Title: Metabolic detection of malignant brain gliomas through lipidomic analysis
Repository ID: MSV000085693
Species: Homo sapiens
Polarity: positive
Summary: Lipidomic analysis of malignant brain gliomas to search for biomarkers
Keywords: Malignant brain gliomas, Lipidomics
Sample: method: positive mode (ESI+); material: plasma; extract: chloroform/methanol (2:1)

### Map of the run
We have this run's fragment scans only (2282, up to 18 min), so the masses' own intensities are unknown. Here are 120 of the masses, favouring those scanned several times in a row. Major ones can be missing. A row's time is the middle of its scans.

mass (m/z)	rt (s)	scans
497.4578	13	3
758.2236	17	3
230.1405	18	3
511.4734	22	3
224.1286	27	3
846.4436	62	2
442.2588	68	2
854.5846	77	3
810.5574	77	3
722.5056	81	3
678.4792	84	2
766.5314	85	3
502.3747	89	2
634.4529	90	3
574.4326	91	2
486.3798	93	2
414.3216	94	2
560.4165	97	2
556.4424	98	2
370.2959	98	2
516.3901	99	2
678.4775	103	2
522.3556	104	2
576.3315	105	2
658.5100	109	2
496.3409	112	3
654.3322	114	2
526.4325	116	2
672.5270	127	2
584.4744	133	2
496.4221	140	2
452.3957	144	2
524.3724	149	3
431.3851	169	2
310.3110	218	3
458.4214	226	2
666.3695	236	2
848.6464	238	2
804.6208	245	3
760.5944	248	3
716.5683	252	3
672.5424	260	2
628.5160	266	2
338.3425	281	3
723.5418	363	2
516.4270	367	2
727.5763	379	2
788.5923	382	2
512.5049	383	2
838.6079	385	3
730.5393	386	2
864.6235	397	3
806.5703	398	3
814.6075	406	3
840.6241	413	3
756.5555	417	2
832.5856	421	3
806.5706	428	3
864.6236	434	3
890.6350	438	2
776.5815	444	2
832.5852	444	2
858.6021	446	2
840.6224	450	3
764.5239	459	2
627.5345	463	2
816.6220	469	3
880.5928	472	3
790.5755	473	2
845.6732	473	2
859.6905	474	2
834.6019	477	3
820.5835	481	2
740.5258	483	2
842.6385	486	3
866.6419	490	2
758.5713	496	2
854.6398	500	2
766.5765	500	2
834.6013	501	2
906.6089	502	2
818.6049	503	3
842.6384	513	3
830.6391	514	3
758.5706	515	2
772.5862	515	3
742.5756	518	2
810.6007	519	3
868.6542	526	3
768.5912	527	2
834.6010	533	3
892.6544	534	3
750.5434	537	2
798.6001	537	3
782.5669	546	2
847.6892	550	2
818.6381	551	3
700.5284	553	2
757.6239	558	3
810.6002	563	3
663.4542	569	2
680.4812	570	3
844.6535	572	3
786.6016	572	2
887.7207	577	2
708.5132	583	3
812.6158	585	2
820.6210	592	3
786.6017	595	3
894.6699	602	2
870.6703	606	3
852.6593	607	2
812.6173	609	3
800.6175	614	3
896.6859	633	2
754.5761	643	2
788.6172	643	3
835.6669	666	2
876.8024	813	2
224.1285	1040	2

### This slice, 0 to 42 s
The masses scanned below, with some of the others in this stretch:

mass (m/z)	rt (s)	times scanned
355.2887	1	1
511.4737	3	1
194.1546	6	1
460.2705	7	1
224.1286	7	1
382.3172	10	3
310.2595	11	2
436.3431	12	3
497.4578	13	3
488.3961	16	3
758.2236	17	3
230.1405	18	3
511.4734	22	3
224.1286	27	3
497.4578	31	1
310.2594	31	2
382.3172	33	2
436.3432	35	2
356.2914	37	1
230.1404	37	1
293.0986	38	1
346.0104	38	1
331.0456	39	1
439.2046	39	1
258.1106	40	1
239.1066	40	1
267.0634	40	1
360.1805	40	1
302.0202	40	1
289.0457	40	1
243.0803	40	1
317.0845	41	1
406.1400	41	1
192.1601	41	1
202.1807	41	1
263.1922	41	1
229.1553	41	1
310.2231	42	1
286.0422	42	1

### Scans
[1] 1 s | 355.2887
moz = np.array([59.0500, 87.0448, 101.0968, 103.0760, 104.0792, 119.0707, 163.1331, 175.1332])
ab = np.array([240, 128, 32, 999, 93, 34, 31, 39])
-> Tentative composition C17H40NO6+. What was isolated is the M+1 isotope of that ion.

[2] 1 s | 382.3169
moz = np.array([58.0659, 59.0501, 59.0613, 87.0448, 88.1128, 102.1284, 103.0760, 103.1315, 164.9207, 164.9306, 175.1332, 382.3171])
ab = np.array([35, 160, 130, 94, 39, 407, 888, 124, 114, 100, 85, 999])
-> Small ions: 103.0760 C5H11O2+, 102.1284 C6H16N+, 87.0448 C4H7O2+, 59.0613 C2H7N2+, 59.0501 C3H7O+.

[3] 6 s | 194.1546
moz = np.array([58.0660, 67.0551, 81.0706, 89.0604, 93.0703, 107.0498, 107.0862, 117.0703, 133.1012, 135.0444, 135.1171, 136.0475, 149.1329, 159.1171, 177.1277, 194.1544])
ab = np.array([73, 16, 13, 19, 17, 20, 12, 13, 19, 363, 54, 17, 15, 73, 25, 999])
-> Likely formula C12H19NO ([M+H]+, ion C12H20NO+).

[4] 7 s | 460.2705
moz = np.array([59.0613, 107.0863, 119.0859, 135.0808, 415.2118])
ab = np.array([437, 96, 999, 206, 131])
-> Small ions: 119.0859 C9H11+, 107.0863 C8H11+, 59.0613 C2H7N2+.

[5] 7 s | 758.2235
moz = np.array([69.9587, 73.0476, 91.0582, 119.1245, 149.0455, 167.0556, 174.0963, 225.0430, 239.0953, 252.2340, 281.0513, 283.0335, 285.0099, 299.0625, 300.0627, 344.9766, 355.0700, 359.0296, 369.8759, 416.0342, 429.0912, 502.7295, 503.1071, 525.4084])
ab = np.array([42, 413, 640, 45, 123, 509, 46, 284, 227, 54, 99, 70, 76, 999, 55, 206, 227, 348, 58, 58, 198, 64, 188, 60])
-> Likely siloxane background ion.

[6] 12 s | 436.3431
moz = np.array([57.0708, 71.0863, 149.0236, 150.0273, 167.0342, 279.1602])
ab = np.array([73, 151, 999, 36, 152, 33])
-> Likely formula C26H42O4 ([M+NH4]+, ion C26H46NO4+).
Peak assignments:
57.0708 C4H9+
71.0863 C5H11+
149.0236 C8H5O3+
167.0342 C8H7O4+
Structure candidates for C26H42O4 [M+NH4]+, most likely first:
Dinonyl phthalate, CCCCCCCCCOC(=O)c1ccccc1C(=O)OCCCCCCCCC: 11%
Octyl decyl phthalate, CCCCCCCCCCOC(=O)c1ccccc1C(=O)OCCCCCCCC: 5%
1-O-heptyl 2-O-undecyl benzene-1,2-dicarboxylate, CCCCCCCCCCCOC(=O)c1ccccc1C(=O)OCCCCCCC: 4%
bis(2-ethylheptyl) benzene-1,2-dicarboxylate, CCCCCC(CC)COC(=O)c1ccccc1C(=O)OCC(CC)CCCCC: 3%
not listed: 77%

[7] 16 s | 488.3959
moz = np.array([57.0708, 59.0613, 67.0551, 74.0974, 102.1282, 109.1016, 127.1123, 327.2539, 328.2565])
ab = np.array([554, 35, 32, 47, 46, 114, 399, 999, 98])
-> Tentative composition C27H54NO6+.
Peak assignments:
57.0708 C4H9+
109.1016 C8H13+
127.1123 C8H15O+
327.2539 C19H35O4+

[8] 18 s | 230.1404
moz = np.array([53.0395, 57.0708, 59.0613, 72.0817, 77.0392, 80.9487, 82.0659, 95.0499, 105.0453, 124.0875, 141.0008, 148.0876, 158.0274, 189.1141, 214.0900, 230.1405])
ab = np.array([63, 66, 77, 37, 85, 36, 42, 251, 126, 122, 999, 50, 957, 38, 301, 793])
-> Tentative composition C12H16N5+. The call may need more than this one scan. Some main peaks are unassigned, so the spectrum may be mixed.

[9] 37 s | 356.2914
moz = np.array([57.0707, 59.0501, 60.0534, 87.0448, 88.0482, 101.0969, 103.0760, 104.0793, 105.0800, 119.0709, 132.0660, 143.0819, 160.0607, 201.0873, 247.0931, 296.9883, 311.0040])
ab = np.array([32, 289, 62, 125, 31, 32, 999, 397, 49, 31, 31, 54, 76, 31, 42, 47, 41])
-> Small ions: 143.0819 C6H11N2O2+, 103.0760 C5H11O2+, 87.0448 C4H7O2+, 59.0501 C3H7O+.

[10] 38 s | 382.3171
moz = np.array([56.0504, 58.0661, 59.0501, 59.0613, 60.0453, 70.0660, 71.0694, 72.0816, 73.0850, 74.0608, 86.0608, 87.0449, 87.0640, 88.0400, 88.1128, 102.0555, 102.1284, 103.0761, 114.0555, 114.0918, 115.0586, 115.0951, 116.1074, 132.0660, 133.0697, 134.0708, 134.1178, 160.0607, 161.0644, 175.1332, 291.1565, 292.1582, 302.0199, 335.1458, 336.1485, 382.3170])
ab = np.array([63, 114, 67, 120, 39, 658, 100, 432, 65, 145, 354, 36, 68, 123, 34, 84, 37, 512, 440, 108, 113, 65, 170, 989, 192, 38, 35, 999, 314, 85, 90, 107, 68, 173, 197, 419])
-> Small ions: 132.0660 C5H10NO3+, 116.1074 C6H14NO+, 114.0918 C6H12NO+, 114.0555 C5H8NO2+, 103.0761 C5H11O2+, 102.0555 C4H8NO2+, 88.0400 C3H6NO2+, 86.0608 C4H8NO+, 74.0608 C3H8NO+, 72.0816 C4H10N+, 70.0660 C4H8N+, 59.0613 C2H7N2+, 59.0501 C3H7O+, 58.0661 C3H8N+, 56.0504 C3H6N+.

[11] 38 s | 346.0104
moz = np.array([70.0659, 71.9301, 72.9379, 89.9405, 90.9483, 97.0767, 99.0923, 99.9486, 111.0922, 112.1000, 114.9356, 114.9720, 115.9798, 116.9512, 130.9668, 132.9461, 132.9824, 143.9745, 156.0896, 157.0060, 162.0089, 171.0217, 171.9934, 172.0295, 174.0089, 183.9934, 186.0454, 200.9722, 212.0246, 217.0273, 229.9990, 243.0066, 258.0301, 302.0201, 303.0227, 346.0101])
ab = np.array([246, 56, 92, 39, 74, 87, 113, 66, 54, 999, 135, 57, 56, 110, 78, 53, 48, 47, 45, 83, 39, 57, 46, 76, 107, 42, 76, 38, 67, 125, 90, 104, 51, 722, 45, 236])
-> Small ions: 111.0922 C6H11N2+, 99.0923 C5H11N2+, 97.0767 C5H9N2+, 70.0659 C4H8N+.

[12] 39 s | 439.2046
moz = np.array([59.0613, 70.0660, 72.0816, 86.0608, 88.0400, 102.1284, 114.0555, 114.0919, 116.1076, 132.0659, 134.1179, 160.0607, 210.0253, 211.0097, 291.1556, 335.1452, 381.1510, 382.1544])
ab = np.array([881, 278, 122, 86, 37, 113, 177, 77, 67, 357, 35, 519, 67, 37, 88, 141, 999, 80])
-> Small ions: 132.0659 C5H10NO3+, 116.1076 C6H14NO+, 114.0919 C6H12NO+, 114.0555 C5H8NO2+, 102.1284 C6H16N+, 86.0608 C4H8NO+, 72.0816 C4H10N+, 70.0660 C4H8N+, 59.0613 C2H7N2+.

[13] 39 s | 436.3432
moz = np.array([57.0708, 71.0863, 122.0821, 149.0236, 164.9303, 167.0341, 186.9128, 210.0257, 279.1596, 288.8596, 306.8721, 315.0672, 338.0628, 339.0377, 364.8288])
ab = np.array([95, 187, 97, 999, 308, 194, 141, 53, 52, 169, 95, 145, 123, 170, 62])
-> [M+NH4]+ of C26H42O4; a weak lead is Diisononyl phthalate, CC(C)CCCCCCOC(=O)c1ccccc1C(=O)OCCCCCCC(C)C or something close to it. Likely class: Benzene and substituted derivatives.
Peak assignments:
57.0708 C4H9+
71.0863 C5H11+
149.0236 C8H5O3+
167.0341 C8H7O4+
279.1596 C16H23O4+
Structure candidates for C26H42O4 [M+NH4]+, most likely first:
Diisononyl phthalate, CC(C)CCCCCCOC(=O)c1ccccc1C(=O)OCCCCCCC(C)C: 26%
Dinonyl phthalate, CCCCCCCCCOC(=O)c1ccccc1C(=O)OCCCCCCCCC: 5%
Octyl decyl phthalate, CCCCCCCCCCOC(=O)c1ccccc1C(=O)OCCCCCCCC: 3%
not listed: 66%

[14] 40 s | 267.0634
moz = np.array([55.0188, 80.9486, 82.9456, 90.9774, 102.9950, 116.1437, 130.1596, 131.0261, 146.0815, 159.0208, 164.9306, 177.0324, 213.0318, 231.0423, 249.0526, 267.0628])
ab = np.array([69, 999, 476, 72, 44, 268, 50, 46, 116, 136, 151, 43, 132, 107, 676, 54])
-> Neutral losses: H2O to 249.0526, 2 H2O to 231.0423, 3 H2O to 213.0318. Small ions: 146.0815 C6H12NO3+.

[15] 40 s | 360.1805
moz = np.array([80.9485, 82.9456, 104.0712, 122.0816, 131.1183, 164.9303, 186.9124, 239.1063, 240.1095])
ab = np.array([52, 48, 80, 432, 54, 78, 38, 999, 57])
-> Small ions: 122.0816 C4H12NO3+, 104.0712 C4H10NO2+.

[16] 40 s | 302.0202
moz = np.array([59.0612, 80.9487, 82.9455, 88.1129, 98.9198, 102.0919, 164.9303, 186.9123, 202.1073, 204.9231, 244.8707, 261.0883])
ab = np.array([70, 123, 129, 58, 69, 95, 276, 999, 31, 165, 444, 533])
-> Small ions: 88.1129 C5H14N+, 59.0612 C2H7N2+.

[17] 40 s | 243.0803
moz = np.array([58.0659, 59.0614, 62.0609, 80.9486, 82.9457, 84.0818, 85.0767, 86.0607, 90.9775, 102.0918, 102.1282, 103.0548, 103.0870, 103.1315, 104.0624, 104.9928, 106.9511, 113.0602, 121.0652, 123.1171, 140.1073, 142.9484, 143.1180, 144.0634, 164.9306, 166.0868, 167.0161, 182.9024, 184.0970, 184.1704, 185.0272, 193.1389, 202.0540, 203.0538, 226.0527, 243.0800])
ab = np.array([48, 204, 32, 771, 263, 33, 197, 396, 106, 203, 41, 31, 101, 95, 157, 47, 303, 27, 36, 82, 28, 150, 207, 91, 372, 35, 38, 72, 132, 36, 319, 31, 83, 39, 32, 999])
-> Small ions: 123.1171 C9H15+, 103.0870 C4H11N2O+, 102.0918 C5H12NO+, 86.0607 C4H8NO+, 85.0767 C4H9N2+, 59.0614 C2H7N2+, 58.0659 C3H8N+.

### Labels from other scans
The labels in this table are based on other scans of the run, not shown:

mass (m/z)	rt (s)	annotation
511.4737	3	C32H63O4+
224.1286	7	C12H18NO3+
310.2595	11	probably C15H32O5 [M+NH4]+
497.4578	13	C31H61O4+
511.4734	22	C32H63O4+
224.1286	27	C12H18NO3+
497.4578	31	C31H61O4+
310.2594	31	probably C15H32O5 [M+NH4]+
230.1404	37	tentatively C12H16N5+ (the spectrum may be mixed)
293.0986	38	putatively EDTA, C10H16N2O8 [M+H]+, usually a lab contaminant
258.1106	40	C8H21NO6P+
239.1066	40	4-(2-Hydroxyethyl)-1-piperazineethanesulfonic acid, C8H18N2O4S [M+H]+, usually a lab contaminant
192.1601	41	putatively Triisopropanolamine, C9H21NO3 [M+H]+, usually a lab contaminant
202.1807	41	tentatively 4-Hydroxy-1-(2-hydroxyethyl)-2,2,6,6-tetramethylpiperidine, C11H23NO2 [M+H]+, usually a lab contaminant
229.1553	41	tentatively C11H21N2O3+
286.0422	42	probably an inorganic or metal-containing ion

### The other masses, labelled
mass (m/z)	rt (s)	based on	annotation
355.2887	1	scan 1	perhaps an isotope peak of C17H40NO6+
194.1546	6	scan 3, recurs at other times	probably C12H19NO [M+H]+ (perhaps background, or a peak's tail)
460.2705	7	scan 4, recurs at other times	not assigned (perhaps background, or a peak's tail)
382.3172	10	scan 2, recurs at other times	not assigned (perhaps background, or a peak's tail)
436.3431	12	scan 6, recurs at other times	probably C26H42O4 [M+NH4]+ (perhaps background, or a peak's tail)
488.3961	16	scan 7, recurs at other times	tentatively C27H54NO6+ (perhaps background, or a peak's tail)
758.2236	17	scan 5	probably a siloxane background ion
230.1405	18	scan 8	tentatively C12H16N5+ (the spectrum may be mixed)
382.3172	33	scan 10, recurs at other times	not assigned (perhaps background, or a peak's tail)
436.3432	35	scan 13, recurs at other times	tentatively Diisononyl phthalate or an isomer, C26H42O4 [M+NH4]+, usually a lab contaminant (perhaps background, or a peak's tail)
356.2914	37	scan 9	not assigned
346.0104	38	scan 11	not assigned
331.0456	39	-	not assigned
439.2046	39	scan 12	not assigned
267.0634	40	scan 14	not assigned
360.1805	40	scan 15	not assigned
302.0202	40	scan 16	not assigned
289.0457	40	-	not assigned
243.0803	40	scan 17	not assigned
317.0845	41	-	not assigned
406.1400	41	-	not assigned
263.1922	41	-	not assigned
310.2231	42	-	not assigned